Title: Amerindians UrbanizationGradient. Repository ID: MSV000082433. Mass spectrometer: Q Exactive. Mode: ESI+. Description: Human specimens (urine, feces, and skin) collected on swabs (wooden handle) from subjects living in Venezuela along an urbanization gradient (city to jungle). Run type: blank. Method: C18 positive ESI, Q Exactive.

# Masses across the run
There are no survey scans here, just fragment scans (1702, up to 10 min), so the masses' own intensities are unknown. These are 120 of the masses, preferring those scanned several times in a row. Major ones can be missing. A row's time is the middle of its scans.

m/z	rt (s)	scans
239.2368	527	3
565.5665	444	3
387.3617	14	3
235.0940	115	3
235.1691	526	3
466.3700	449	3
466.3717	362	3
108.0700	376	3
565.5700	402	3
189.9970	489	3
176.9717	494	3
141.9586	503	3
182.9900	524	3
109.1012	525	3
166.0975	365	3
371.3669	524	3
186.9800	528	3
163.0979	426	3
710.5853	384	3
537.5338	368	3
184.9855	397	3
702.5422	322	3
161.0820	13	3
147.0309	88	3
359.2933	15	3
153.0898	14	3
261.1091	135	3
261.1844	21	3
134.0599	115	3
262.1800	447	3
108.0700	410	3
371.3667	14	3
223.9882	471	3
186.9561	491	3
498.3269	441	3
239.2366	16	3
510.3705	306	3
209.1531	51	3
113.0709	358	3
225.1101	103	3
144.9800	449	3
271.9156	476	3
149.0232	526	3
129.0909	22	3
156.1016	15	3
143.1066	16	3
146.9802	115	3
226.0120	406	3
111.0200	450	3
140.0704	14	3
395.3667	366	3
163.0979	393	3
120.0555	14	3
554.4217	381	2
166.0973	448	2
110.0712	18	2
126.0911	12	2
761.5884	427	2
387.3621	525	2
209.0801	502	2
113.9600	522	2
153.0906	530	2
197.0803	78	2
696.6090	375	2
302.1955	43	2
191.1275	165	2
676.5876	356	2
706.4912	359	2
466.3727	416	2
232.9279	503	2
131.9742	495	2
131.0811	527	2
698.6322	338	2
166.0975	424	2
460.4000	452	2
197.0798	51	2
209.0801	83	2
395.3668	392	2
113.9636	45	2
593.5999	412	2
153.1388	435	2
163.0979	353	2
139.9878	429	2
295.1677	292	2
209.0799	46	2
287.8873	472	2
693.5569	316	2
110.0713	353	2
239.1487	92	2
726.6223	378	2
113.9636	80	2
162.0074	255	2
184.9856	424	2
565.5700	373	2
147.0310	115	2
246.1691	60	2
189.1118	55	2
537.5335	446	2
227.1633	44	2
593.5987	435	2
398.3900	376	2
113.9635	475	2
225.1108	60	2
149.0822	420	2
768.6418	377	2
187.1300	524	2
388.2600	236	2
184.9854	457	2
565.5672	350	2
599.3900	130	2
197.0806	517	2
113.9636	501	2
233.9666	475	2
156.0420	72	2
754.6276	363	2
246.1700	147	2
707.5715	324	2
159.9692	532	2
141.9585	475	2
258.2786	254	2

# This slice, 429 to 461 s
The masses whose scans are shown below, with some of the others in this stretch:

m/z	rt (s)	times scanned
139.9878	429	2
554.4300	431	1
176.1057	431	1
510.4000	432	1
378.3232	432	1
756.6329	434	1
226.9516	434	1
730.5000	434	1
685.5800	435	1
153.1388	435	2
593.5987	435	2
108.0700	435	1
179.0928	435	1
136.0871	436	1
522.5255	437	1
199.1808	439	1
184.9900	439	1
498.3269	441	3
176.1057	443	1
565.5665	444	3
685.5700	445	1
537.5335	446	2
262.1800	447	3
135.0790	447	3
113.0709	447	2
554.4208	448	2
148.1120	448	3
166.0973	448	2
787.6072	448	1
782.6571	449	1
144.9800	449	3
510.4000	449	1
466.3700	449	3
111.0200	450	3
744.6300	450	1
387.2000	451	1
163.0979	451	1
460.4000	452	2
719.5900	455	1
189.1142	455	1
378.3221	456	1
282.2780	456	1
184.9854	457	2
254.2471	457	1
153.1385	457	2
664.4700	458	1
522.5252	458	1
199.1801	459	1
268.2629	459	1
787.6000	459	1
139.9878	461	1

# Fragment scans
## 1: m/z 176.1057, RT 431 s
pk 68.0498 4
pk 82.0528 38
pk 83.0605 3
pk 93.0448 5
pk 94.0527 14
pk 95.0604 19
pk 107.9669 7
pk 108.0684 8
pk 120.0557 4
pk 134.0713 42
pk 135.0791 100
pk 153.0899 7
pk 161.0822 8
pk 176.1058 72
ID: Tentative composition C9H15NNaO+. This ion alone may not settle the call.

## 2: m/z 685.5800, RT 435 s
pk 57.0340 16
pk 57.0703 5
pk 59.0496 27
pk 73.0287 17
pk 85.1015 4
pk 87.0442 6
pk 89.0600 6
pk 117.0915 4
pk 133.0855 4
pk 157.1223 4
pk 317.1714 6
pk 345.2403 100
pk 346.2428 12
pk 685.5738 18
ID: Low-mass fragments fit 89.0600 C4H9O2+, 87.0442 C4H7O2+, 73.0287 C3H5O2+, 59.0496 C3H7O+, 57.0340 C3H5O+. No confident formula. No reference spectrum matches.

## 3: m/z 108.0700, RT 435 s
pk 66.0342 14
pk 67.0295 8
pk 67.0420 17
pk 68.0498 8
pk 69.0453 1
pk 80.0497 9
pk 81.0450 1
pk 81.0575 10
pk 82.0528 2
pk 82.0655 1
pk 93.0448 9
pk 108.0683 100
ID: Low-mass fragments fit 93.0448 C5H5N2+, 81.0450 C4H5N2+, 80.0497 C5H6N+, 68.0498 C4H6N+, 67.0295 C3H3N2+, 66.0342 C4H4N+. No confident formula. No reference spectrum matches.

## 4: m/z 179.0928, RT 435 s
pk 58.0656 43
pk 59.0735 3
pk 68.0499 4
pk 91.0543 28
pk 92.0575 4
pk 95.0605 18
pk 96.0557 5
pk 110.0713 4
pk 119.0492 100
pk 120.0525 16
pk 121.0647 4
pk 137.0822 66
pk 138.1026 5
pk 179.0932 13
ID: The ion is C8H11N4O+.
Peaks:
  179.0932 = C8H11N4O+ precursor
  137.0822 = C6H9N4+
  110.0713 = C5H8N3+
  96.0557 = C4H6N3+
  95.0605 = C5H7N2+
  58.0656 = C3H8N+

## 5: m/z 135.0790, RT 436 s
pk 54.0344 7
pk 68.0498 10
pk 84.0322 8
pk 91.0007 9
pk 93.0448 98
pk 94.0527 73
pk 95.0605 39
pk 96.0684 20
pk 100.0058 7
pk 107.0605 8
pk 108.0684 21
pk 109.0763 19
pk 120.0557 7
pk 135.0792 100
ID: Precursor loses HCN to 108.0684. Low-mass fragments fit 107.0605 C6H7N2+, 95.0605 C5H7N2+, 93.0448 C5H5N2+, 68.0498 C4H6N+. No confident formula. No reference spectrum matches.

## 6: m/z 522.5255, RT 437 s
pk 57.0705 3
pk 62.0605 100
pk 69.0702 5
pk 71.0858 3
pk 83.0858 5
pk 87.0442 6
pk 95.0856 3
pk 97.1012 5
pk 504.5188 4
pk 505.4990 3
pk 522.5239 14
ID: The ion is C34H68NO2+.
Peaks:
  522.5239 = C34H68NO2+ precursor
  97.1012 = C7H13+
  87.0442 = C4H7O2+
  83.0858 = C6H11+
  69.0702 = C5H9+
  62.0605 = C2H8NO+

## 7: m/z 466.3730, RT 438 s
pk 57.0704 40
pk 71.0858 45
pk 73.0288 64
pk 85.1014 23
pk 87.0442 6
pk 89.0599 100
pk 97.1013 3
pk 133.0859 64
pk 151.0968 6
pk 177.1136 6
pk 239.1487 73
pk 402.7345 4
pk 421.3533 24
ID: C24H52NO7+; most likely C24H48O7 as [M+NH4]+. No structure assigned. A better scan would help confirm this.
Ranked candidates for C24H48O7 [M+NH4]+:
  CCCCCCCCCCCCCC(=O)OCCOCCOCCOCCOCCO, p=0.05
  CCCCCCCCCCCCCOCCOCCOCCOCCOCCOC=O (in silico), p=0.05
  CCCCCCCCCCCCOCCOCCOCCOCCOCCOC(C)=O, p=0.03
  something else, p=0.87
Peaks:
  421.3533 = C23H49O6+
  239.1487 = C10H23O6+
  151.0968 = C6H15O4+
  87.0442 = C4H7O2+
  85.1014 = C6H13+
  73.0288 = C3H5O2+
  71.0858 = C5H11+
  57.0704 = C4H9+

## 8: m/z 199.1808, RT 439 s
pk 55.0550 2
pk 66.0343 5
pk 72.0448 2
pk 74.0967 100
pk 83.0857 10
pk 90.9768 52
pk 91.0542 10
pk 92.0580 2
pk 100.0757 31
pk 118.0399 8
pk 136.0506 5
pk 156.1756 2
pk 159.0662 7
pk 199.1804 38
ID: Tentative composition C11H23N2O+.
Ranked candidates for C11H22N2O [M+H]+:
  3-cyclohexyl-1,1-diethylurea, CCN(CC)C(=O)NC1CCCCC1, p=0.49
  something else, p=0.51
Peaks:
  199.1804 = C11H23N2O+ precursor
  100.0757 = C5H10NO+
  91.0542 = C7H7+
  83.0857 = C6H11+
  74.0967 = C4H12N+
  66.0343 = C4H4N+

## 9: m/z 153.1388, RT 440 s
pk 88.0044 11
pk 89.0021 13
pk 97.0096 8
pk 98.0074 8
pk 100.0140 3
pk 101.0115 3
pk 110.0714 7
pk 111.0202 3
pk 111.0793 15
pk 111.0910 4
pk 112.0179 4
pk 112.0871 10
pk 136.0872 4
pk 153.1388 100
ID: Tentative composition C9H17N2+. This ion alone may not settle the call.

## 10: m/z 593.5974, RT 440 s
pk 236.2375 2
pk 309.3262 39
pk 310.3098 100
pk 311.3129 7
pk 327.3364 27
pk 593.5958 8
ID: Likely CCCCCCCCCCCCCCCCCC(=O)NCCNC(=O)CCCCCCCCCCCCCCCCC or a close isomer (C38H76N2O2, [M+H]+). Class: Fatty Acyls.
Peaks:
  593.5958 = C38H77N2O2+ precursor
  327.3364 = C20H43N2O+
  310.3098 = C20H40NO+
  309.3262 = C20H41N2+

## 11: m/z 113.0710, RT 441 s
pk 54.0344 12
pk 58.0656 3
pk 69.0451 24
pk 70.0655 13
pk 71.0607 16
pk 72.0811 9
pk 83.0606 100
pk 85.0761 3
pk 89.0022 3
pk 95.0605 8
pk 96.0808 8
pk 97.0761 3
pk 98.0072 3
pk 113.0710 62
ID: C5H9N2O+; most likely C5H8N2O as [M+H]+. No structure assigned.
Peaks:
  113.0710 = C5H9N2O+ precursor
  95.0605 = C5H7N2+
  83.0606 = C4H7N2+
  71.0607 = C3H7N2+
  70.0655 = C4H8N+
  69.0451 = C3H5N2+
  54.0344 = C3H4N+

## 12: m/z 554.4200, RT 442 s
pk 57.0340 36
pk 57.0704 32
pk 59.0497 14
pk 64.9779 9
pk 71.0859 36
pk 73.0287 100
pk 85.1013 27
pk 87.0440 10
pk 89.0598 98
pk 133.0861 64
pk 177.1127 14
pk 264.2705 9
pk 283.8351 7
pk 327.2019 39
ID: Low-mass fragments fit 89.0598 C4H9O2+, 87.0440 C4H7O2+, 85.1013 C6H13+, 73.0287 C3H5O2+, 71.0859 C5H11+, 59.0497 C3H7O+, 57.0704 C4H9+, 57.0340 C3H5O+. Candidate ion formulas, none certain: C28H61NO7P+, score 0.11. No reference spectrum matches.

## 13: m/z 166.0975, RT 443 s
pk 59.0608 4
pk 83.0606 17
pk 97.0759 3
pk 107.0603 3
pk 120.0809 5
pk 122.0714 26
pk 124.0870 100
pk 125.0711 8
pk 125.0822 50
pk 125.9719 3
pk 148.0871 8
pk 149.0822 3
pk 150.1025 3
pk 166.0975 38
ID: C8H12N3O+; most likely C8H11N3O as [M+H]+. No structure assigned.
Ranked candidates for C8H11N3O [M+H]+:
  N-(2,5-dimethylpyrimidin-4-yl)acetamide, CC(=O)Nc1nc(C)ncc1C (in silico), p=0.09
  CC(=O)Nc1cnc(C)nc1C (in silico), p=0.04
  CC(=O)Nc1nc(C)cnc1C (in silico), p=0.04
  something else, p=0.83
Peaks:
  166.0975 = C8H12N3O+ precursor
  148.0871 = C8H10N3+
  125.0711 = C6H9N2O+
  124.0870 = C6H10N3+
  122.0714 = C6H8N3+
  83.0606 = C4H7N2+
  59.0608 = C2H7N2+

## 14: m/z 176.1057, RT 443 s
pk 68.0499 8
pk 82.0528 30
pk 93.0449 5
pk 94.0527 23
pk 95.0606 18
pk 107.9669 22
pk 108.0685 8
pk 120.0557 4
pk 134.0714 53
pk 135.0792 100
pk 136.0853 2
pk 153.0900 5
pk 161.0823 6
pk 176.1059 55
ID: Tentative composition C11H14NO+. This spectrum alone may not be enough to confirm it.

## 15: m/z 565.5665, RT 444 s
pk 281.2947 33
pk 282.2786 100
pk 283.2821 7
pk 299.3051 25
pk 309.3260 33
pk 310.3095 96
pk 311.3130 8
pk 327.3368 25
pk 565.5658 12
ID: Likely N-[2-(hexadecanoylamino)ethyl]octadecanamide, CCCCCCCCCCCCCCCCCC(=O)NCCNC(=O)CCCCCCCCCCCCCCC or a close isomer (C36H72N2O2, [M+H]+).
Peaks:
  565.5658 = C36H73N2O2+ precursor
  327.3368 = C20H43N2O+
  310.3095 = C20H40NO+
  309.3260 = C20H41N2+
  299.3051 = C18H39N2O+
  282.2786 = C18H36NO+
  281.2947 = C18H37N2+

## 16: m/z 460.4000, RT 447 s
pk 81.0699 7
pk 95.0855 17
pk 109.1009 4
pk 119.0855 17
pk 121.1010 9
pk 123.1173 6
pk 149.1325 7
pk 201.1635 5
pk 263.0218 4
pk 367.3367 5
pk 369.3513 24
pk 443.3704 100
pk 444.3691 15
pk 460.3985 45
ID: Tentative composition C30H54NS+.
Peaks:
  460.3985 = C30H54NS+ precursor
  443.3704 = C30H51S+
  369.3513 = C27H45+
  367.3367 = C27H43+
  201.1635 = C15H21+
  149.1325 = C11H17+
  123.1173 = C9H15+
  121.1010 = C9H13+
  119.0855 = C9H11+
  109.1009 = C8H13+
  95.0855 = C7H11+
  81.0699 = C6H9+

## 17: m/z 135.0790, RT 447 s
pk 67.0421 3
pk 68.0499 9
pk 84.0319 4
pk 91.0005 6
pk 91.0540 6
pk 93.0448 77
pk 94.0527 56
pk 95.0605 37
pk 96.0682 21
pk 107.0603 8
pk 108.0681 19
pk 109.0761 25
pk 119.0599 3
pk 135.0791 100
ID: Precursor loses HCN to 108.0681. Low-mass fragments fit 107.0603 C6H7N2+, 95.0605 C5H7N2+, 93.0448 C5H5N2+, 91.0540 C7H7+, 68.0499 C4H6N+. No confident formula. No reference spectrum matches.

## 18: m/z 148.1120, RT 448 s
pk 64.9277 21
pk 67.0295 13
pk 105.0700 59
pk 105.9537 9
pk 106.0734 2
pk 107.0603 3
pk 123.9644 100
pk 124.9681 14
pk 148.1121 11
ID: Tentative composition C10H14N+. This spectrum alone may not be enough to confirm it. Some main peaks are unassigned, so the spectrum may be mixed.

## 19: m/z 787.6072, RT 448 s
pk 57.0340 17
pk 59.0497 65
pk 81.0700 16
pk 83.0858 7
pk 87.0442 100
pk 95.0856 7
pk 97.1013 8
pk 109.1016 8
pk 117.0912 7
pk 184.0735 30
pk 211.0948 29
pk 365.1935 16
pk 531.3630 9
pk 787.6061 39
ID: Tentative composition C44H85NO8P+. What was isolated is the M+1 isotope of that ion.

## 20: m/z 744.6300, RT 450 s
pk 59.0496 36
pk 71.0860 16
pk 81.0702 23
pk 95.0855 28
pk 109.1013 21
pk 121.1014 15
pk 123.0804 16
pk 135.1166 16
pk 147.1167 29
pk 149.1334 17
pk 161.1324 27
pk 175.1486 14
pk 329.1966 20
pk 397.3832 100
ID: Low-mass fragments fit 161.1324 C12H17+, 149.1334 C11H17+, 147.1167 C11H15+, 135.1166 C10H15+, 121.1014 C9H13+, 109.1013 C8H13+, 95.0855 C7H11+, 81.0702 C6H9+, 71.0860 C5H11+, 59.0496 C3H7O+. Candidate ion formulas, none certain: C50H82NO3+, score 0.18. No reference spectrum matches.

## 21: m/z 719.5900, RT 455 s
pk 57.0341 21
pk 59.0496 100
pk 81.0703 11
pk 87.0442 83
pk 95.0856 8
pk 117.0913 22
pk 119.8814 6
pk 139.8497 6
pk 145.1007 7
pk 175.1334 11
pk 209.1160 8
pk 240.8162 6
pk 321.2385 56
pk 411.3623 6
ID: Low-mass fragments fit 145.1007 C11H13+, 117.0913 C6H13O2+, 95.0856 C7H11+, 87.0442 C4H7O2+, 81.0703 C6H9+, 59.0496 C3H7O+, 57.0341 C3H5O+. No confident formula. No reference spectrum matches.

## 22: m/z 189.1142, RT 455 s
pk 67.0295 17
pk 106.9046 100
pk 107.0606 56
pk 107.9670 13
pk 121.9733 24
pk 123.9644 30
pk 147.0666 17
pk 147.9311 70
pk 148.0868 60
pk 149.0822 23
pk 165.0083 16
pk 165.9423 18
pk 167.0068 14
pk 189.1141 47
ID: Tentative composition C10H13N4+. This spectrum alone may not be enough to confirm it. Some main peaks are unassigned, so the spectrum may be mixed.

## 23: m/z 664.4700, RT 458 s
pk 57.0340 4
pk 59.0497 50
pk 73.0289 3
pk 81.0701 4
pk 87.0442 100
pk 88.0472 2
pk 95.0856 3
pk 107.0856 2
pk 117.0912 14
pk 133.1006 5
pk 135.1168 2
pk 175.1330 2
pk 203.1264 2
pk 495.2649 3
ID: Low-mass fragments fit 133.1006 C10H13+, 117.0912 C6H13O2+, 87.0442 C4H7O2+, 59.0497 C3H7O+. No confident formula. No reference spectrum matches.

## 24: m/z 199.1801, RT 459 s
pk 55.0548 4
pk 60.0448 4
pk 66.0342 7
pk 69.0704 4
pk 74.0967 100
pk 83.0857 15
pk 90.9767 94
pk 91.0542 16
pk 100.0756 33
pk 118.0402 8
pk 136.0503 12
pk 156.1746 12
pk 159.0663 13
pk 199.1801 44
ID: C11H23N2O+; most likely C11H22N2O as [M+H]+. No structure assigned.
Ranked candidates for C11H22N2O [M+H]+:
  3-cyclohexyl-1,1-diethylurea, CCN(CC)C(=O)NC1CCCCC1, p=0.37
  something else, p=0.63
Peaks:
  199.1801 = C11H23N2O+ precursor
  156.1746 = C10H22N+
  100.0756 = C5H10NO+
  91.0542 = C7H7+
  83.0857 = C6H11+
  74.0967 = C4H12N+
  66.0342 = C4H4N+

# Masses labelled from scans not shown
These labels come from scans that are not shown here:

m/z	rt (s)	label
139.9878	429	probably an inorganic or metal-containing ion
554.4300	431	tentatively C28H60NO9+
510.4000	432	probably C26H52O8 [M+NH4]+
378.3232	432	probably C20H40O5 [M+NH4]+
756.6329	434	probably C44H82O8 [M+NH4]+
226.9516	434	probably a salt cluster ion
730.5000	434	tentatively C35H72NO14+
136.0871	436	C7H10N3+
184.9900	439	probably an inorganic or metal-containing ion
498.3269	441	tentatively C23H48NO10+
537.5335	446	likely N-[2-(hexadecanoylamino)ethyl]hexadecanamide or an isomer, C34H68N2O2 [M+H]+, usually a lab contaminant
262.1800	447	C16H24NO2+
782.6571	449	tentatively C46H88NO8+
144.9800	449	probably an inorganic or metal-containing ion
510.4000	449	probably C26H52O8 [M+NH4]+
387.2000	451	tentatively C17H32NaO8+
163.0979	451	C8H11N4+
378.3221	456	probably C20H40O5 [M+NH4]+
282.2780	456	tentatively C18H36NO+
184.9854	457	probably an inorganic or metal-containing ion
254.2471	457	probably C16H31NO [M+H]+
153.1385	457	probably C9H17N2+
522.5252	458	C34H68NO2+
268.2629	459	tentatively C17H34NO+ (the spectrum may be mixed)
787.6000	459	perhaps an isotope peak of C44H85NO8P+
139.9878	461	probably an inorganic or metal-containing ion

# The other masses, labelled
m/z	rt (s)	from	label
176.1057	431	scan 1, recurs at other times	tentatively C9H15NNaO+ (perhaps background, or a peak's tail)
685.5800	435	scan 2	unlabelled
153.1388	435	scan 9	tentatively C9H17N2+
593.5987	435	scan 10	likely CCCCCCCCCCCCCCCCCC(=O)NCCNC(=O)CCCCCCCCCCCCCCCCC or an isomer, C38H76N2O2 [M+H]+, usually a lab contaminant
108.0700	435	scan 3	unlabelled
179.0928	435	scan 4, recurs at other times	C8H11N4O+ (perhaps background, or a peak's tail)
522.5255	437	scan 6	C34H68NO2+
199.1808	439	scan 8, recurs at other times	tentatively C11H23N2O+ (perhaps background, or a peak's tail)
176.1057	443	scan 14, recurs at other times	tentatively C11H14NO+ (perhaps background, or a peak's tail)
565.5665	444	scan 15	likely N-[2-(hexadecanoylamino)ethyl]octadecanamide or an isomer, C36H72N2O2 [M+H]+, usually a lab contaminant
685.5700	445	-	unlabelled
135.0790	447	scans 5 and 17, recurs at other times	unlabelled (perhaps background, or a peak's tail)
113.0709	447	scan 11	probably C5H8N2O [M+H]+
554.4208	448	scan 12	unlabelled
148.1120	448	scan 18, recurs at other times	tentatively C10H14N+ (the spectrum may be mixed) (perhaps background, or a peak's tail)
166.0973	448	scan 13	probably C8H11N3O [M+H]+
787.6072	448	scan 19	perhaps an isotope peak of C44H85NO8P+
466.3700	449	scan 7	probably C24H48O7 [M+NH4]+
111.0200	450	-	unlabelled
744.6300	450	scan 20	unlabelled
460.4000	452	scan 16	tentatively C30H54NS+
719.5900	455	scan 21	unlabelled
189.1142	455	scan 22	tentatively C10H13N4+ (the spectrum may be mixed)
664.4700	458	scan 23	unlabelled
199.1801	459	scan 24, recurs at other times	probably C11H22N2O [M+H]+ (perhaps background, or a peak's tail)